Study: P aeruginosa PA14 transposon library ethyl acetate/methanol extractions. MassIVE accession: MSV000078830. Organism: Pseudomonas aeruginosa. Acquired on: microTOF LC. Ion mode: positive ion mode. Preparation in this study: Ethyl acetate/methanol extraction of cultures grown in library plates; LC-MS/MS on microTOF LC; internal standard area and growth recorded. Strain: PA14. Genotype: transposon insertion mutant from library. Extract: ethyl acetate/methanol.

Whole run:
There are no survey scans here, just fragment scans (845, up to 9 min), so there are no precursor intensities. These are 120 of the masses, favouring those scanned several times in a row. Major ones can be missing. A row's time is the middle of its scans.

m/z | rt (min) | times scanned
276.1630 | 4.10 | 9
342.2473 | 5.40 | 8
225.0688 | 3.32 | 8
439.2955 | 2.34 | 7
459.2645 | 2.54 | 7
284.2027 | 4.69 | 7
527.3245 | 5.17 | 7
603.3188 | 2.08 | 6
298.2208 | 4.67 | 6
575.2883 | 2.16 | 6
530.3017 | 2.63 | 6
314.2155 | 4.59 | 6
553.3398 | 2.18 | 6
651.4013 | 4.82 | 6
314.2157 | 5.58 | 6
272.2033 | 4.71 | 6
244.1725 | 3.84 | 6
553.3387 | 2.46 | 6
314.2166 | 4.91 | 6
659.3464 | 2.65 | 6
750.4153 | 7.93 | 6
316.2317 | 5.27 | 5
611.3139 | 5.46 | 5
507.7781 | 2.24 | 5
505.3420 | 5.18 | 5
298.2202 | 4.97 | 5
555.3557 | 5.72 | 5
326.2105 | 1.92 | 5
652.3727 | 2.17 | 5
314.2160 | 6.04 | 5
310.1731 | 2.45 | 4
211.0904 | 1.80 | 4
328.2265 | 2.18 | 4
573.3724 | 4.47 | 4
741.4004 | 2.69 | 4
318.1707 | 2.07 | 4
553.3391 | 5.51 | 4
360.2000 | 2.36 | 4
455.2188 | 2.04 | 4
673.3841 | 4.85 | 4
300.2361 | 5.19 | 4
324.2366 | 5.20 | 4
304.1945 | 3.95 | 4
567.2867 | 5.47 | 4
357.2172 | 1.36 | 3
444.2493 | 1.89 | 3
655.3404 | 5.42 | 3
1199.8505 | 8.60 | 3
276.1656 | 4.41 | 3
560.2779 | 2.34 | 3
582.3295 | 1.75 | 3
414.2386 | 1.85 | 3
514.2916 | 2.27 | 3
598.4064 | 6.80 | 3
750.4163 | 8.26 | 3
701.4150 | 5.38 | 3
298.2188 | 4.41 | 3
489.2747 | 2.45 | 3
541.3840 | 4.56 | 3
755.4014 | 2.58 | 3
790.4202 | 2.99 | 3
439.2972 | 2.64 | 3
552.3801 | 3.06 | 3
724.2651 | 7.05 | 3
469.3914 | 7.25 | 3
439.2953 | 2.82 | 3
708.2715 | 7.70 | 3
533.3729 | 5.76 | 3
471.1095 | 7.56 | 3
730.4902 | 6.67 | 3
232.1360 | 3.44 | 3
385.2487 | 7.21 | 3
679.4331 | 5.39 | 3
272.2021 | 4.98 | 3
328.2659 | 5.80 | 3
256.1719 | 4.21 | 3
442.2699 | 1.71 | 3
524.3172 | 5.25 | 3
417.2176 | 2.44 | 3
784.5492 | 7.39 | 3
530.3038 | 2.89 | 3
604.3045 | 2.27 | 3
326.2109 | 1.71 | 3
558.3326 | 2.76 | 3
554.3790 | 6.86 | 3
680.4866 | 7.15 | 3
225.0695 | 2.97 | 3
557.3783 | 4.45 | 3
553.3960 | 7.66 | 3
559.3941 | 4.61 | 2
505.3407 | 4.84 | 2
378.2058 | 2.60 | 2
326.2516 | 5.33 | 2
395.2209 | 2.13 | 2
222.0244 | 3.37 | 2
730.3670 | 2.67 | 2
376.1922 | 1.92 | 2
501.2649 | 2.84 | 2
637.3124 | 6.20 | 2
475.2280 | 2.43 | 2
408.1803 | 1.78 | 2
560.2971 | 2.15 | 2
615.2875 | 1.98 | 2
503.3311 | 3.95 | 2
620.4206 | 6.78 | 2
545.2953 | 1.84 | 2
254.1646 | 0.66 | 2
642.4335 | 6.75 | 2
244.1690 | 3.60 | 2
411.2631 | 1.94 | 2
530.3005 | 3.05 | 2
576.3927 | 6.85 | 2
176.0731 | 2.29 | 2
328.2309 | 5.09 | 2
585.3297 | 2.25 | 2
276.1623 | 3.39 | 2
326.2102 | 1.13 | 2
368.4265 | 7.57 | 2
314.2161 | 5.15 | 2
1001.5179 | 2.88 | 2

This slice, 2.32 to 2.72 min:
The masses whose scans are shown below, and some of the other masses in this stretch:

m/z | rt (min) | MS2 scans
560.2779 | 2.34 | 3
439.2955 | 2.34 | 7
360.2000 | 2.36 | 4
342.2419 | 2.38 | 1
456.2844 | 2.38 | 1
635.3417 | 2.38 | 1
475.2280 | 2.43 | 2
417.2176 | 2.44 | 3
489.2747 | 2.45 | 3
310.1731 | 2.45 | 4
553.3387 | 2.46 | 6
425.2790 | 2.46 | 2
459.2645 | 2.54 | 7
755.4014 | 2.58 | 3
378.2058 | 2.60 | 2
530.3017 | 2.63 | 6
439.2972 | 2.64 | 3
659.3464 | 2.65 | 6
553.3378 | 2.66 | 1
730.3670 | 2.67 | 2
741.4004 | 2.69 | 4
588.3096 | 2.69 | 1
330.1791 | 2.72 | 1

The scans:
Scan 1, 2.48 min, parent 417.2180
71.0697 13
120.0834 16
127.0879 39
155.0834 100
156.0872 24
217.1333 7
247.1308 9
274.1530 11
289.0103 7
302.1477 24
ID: Ion formula C21H29N4O5+; adduct and structure open. This scan alone may not settle the call. Some main peaks are unassigned, so the spectrum may be mixed.

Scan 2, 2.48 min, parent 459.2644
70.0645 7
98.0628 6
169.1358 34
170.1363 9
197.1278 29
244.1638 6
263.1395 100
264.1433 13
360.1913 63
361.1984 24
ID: Ion formula probably C24H35N4O5+. This scan alone may not settle the call.
Peak formulas, by exact mass: 70.0645 C4H8N+ | 197.1278 C10H17N2O2+ | 244.1638 C11H22N3O3+ | 263.1395 C14H19N2O3+ | 360.1913 C19H26N3O4+

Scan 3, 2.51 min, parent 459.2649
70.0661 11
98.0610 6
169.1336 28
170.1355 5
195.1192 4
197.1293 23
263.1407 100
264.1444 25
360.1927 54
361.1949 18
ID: Ion formula probably C24H35N4O5+. This scan alone may not settle the call.
Ranked candidates for C24H34N4O5 [M+H]+: CC(C)C(N)C(=O)N1CCCC1C(=O)N1CCCC1C(=O)NC(Cc1ccccc1)C(=O)O (in silico), p=0.08 | CC(C)C(NC(=O)C1CCCN1)C(=O)N1CCCC1C(=O)NC(Cc1ccccc1)C(=O)O (in silico), p=0.04 | CC(C)C(N)C(=O)N1CCCC1C(=O)NC(Cc1ccccc1)C(=O)N1CCCC1C(=O)O (in silico), p=0.03 | not listed, p=0.85
Peak formulas, by exact mass: 70.0661 C4H8N+ | 98.0610 C5H8NO+ | 169.1336 C9H17N2O+ | 197.1293 C10H17N2O2+ | 360.1927 C19H26N3O4+

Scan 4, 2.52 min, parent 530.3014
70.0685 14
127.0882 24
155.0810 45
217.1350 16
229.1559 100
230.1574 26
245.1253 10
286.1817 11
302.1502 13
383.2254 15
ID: Tentatively CCC(C)C(NC(=O)C1CCCN1C(=O)CNC(=O)C1CCCN1C(=O)C(N)Cc1ccccc1)C(=O)O or a related isomer (C27H39N5O6, [M+H]+). This scan alone may not settle the call.
Ranked candidates for C27H39N5O6 [M+H]+: CCC(C)C(NC(=O)C1CCCN1C(=O)CNC(=O)C1CCCN1C(=O)C(N)Cc1ccccc1)C(=O)O, p=0.33 | CC(C)CC(NC(=O)C1CCCN1C(=O)CNC(=O)C1CCCN1C(=O)C(N)Cc1ccccc1)C(=O)O (in silico), p=0.07 | CCC(C)C(NC(=O)C1CCCN1C(=O)C(Cc1ccccc1)NC(=O)C1CCCN1C(=O)CN)C(=O)O, p=0.03 | not listed, p=0.57
Peak formulas, by exact mass: 127.0882 C6H11N2O+ | 155.0810 C7H11N2O2+ | 217.1350 C13H17N2O+ | 245.1253 C9H17N4O4+ | 286.1817 C18H24NO2+ | 302.1502 C16H20N3O3+

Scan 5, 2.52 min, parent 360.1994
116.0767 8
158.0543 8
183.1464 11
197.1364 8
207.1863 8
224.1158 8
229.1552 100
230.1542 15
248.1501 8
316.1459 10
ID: Ion formula probably C16H30N3O4S+. This scan alone may not settle the call.
Ranked candidates for C16H29N3O4S [M+H]+: Met-Pro-Ile, CCC(C)C(NC(=O)C1CCCN1C(=O)C(N)CCSC)C(=O)O, p=0.24 | Met-Pro-Leu, CSCCC(N)C(=O)N1CCCC1C(=O)NC(CC(C)C)C(=O)O, p=0.06 | CSCCC(N)C(=O)N1CCC(C(=O)NC(C(=O)O)C(C)C)CC1, p=0.03 | not listed, p=0.67
Peak formulas, by exact mass: 158.0543 C5H8N3O3+ | 197.1364 C12H21S+ | 207.1863 C13H23N2+ | 229.1552 C11H21N2O3+ | 230.1542 C15H20NO+

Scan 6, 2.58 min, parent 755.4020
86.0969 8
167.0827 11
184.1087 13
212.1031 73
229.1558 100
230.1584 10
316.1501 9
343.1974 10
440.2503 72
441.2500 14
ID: Likely formula C33H54N8O12 ([M+H]+, ion C33H55N8O12+).
Peak formulas, by exact mass: 86.0969 C5H12N+ | 167.0827 C8H11N2O2+ | 184.1087 C8H14N3O2+ | 212.1031 C9H14N3O3+ | 229.1558 C11H21N2O3+

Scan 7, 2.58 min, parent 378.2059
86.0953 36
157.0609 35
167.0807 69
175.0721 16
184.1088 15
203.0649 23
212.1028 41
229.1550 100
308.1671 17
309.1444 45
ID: Ion formula probably C19H28N3O5+. This scan alone may not settle the call.
Peak formulas, by exact mass: 86.0953 C5H12N+ | 157.0609 C6H9N2O3+ | 167.0807 C8H11N2O2+ | 175.0721 C6H11N2O4+ | 184.1088 C8H14N3O2+ | 203.0649 C7H11N2O5+ | 212.1028 C9H14N3O3+ | 229.1550 C11H21N2O3+ | 309.1444 C15H21N2O5+

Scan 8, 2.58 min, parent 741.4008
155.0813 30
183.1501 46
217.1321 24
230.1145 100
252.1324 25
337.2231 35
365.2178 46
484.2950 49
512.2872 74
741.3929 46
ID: Tentatively CCC(C)C(NC(=O)C1CCCN1C(=O)CNC(=O)C1CCCN1C(=O)C(N)Cc1ccccc1)C(=O)N1CCCC1C(=O)NC(CC(N)=O)C(=O)O or a related isomer (C36H52N8O9, [M+H]+).
Peak formulas, by exact mass: 155.0813 C7H11N2O2+ | 183.1501 C10H19N2O+ | 741.3929 C36H53N8O9+ (precursor)

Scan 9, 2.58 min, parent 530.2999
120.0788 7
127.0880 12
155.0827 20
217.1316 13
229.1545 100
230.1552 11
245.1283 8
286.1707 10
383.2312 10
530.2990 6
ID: Tentatively CCC(C)C(NC(=O)C1CCCN1C(=O)CNC(=O)C1CCCN1C(=O)C(N)Cc1ccccc1)C(=O)O or a related isomer (C27H39N5O6, [M+H]+).
Ranked candidates for C27H39N5O6 [M+H]+: CCC(C)C(NC(=O)C1CCCN1C(=O)CNC(=O)C1CCCN1C(=O)C(N)Cc1ccccc1)C(=O)O, p=0.36 | CC(C)CC(NC(=O)C1CCCN1C(=O)CNC(=O)C1CCCN1C(=O)C(N)Cc1ccccc1)C(=O)O (in silico), p=0.08 | CCC(C)C(NC(=O)C1CCCN1C(=O)C(Cc1ccccc1)NC(=O)C1CCCN1C(=O)CN)C(=O)O, p=0.04 | not listed, p=0.52
Peak formulas, by exact mass: 127.0880 C6H11N2O+ | 155.0827 C7H11N2O2+ | 229.1545 C11H21N2O3+ | 245.1283 C14H17N2O2+ | 286.1707 C8H24N5O6+ | 530.2990 C27H40N5O6+ (precursor)

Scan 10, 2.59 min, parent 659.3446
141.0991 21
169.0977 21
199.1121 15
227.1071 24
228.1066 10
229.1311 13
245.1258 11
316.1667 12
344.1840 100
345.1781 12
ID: Likely formula C32H46N6O9 ([M+H]+, ion C32H47N6O9+). This scan alone may not settle the call.
Ranked candidates for C32H46N6O9 [M+H]+: CC(N)C(=O)N1CCCC1C(=O)NC(Cc1ccccc1)C(=O)N1CCCC1C(=O)NC(CCC(=O)O)C(=O)NC(C(=O)O)C(C)C (in silico), p=0.17 | not listed, p=0.83
Peak formulas, by exact mass: 169.0977 C8H13N2O2+ | 199.1121 C14H15O+

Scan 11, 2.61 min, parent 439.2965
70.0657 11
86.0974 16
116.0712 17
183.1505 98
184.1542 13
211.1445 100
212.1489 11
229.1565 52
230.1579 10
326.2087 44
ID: Likely formula C22H38N4O5 ([M+H]+, ion C22H39N4O5+). Class: Polypeptides. This scan alone may not settle the call.
Peak formulas, by exact mass: 70.0657 C4H8N+ | 86.0974 C5H12N+ | 116.0712 C5H10NO2+ | 183.1505 C10H19N2O+ | 211.1445 C11H19N2O2+

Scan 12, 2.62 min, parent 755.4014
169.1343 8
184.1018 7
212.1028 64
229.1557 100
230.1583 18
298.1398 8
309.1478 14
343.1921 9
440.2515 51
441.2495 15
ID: Likely formula C33H54N8O12 ([M+H]+, ion C33H55N8O12+).
Peak formulas, by exact mass: 169.1343 C9H17N2O+ | 212.1028 C9H14N3O3+ | 229.1557 C11H21N2O3+

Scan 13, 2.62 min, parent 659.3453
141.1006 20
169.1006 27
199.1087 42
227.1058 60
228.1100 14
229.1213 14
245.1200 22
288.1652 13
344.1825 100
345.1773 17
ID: Likely formula C32H46N6O9 ([M+H]+, ion C32H47N6O9+). This scan alone may not settle the call.
Ranked candidates for C32H46N6O9 [M+H]+: CC(N)C(=O)N1CCCC1C(=O)NC(Cc1ccccc1)C(=O)N1CCCC1C(=O)NC(CCC(=O)O)C(=O)NC(C(=O)O)C(C)C (in silico), p=0.16 | not listed, p=0.84
Peak formulas, by exact mass: 169.1006 C13H13+ | 199.1087 C9H15N2O3+ | 288.1652 C11H22N5O4+

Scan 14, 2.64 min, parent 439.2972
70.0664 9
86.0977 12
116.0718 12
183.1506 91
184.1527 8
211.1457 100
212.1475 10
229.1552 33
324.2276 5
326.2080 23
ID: Ion formula probably C22H39N4O5+. This scan alone may not settle the call.
Peak formulas, by exact mass: 70.0664 C4H8N+ | 86.0977 C5H12N+ | 116.0718 C5H10NO2+ | 183.1506 C10H19N2O+ | 229.1552 C11H21N2O3+ | 324.2276 C17H30N3O3+

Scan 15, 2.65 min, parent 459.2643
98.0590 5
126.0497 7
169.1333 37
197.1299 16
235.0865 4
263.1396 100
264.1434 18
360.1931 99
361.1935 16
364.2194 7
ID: Ion formula probably C24H35N4O5+. This scan alone may not settle the call.
Ranked candidates for C24H34N4O5 [M+H]+: CC(C)C(N)C(=O)N1CCCC1C(=O)N1CCCC1C(=O)NC(Cc1ccccc1)C(=O)O (in silico), p=0.08 | CC(C)C(NC(=O)C1CCCN1)C(=O)N1CCCC1C(=O)NC(Cc1ccccc1)C(=O)O (in silico), p=0.04 | CC(C)C(N)C(=O)N1CCCC1C(=O)NC(Cc1ccccc1)C(=O)N1CCCC1C(=O)O (in silico), p=0.03 | not listed, p=0.85
Peak formulas, by exact mass: 98.0590 C5H8NO+ | 169.1333 C9H17N2O+ | 197.1299 C10H17N2O2+ | 235.0865 C15H11N2O+ | 263.1396 C14H19N2O3+ | 360.1931 C19H26N3O4+ | 364.2194 C19H30N3O4+

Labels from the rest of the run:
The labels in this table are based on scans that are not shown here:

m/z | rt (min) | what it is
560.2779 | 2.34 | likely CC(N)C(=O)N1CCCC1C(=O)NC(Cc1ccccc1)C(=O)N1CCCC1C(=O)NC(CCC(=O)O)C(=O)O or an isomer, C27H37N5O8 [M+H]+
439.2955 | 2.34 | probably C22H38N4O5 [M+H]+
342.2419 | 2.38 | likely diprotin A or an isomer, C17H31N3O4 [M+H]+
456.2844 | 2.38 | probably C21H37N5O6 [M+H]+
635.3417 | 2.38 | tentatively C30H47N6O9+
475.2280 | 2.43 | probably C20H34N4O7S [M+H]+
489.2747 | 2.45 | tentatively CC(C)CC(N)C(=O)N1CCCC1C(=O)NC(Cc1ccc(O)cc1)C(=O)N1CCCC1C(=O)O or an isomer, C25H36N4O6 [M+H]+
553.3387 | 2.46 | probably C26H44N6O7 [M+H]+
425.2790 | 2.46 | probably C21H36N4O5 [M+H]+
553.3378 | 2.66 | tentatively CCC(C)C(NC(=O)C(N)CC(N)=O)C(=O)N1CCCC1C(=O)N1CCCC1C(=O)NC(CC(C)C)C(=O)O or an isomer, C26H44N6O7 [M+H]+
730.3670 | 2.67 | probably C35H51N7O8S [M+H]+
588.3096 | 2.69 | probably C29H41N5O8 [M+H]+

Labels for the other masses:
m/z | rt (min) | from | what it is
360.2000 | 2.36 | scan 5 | tentatively C16H30N3O4S+
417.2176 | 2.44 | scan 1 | probably C21H29N4O5+ (the spectrum may be mixed)
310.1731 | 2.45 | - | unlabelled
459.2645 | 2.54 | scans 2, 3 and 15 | tentatively C24H35N4O5+
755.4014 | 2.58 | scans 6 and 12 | probably C33H54N8O12 [M+H]+
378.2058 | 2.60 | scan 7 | tentatively C19H28N3O5+
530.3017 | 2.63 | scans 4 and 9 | tentatively CCC(C)C(NC(=O)C1CCCN1C(=O)CNC(=O)C1CCCN1C(=O)C(N)Cc1ccccc1)C(=O)O or an isomer, C27H39N5O6 [M+H]+
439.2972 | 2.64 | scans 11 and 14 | probably C22H38N4O5 [M+H]+
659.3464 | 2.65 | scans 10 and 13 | probably C32H46N6O9 [M+H]+
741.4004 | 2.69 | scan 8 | tentatively CCC(C)C(NC(=O)C1CCCN1C(=O)CNC(=O)C1CCCN1C(=O)C(N)Cc1ccccc1)C(=O)N1CCCC1C(=O)NC(CC(N)=O)C(=O)O or an isomer, C36H52N8O9 [M+H]+
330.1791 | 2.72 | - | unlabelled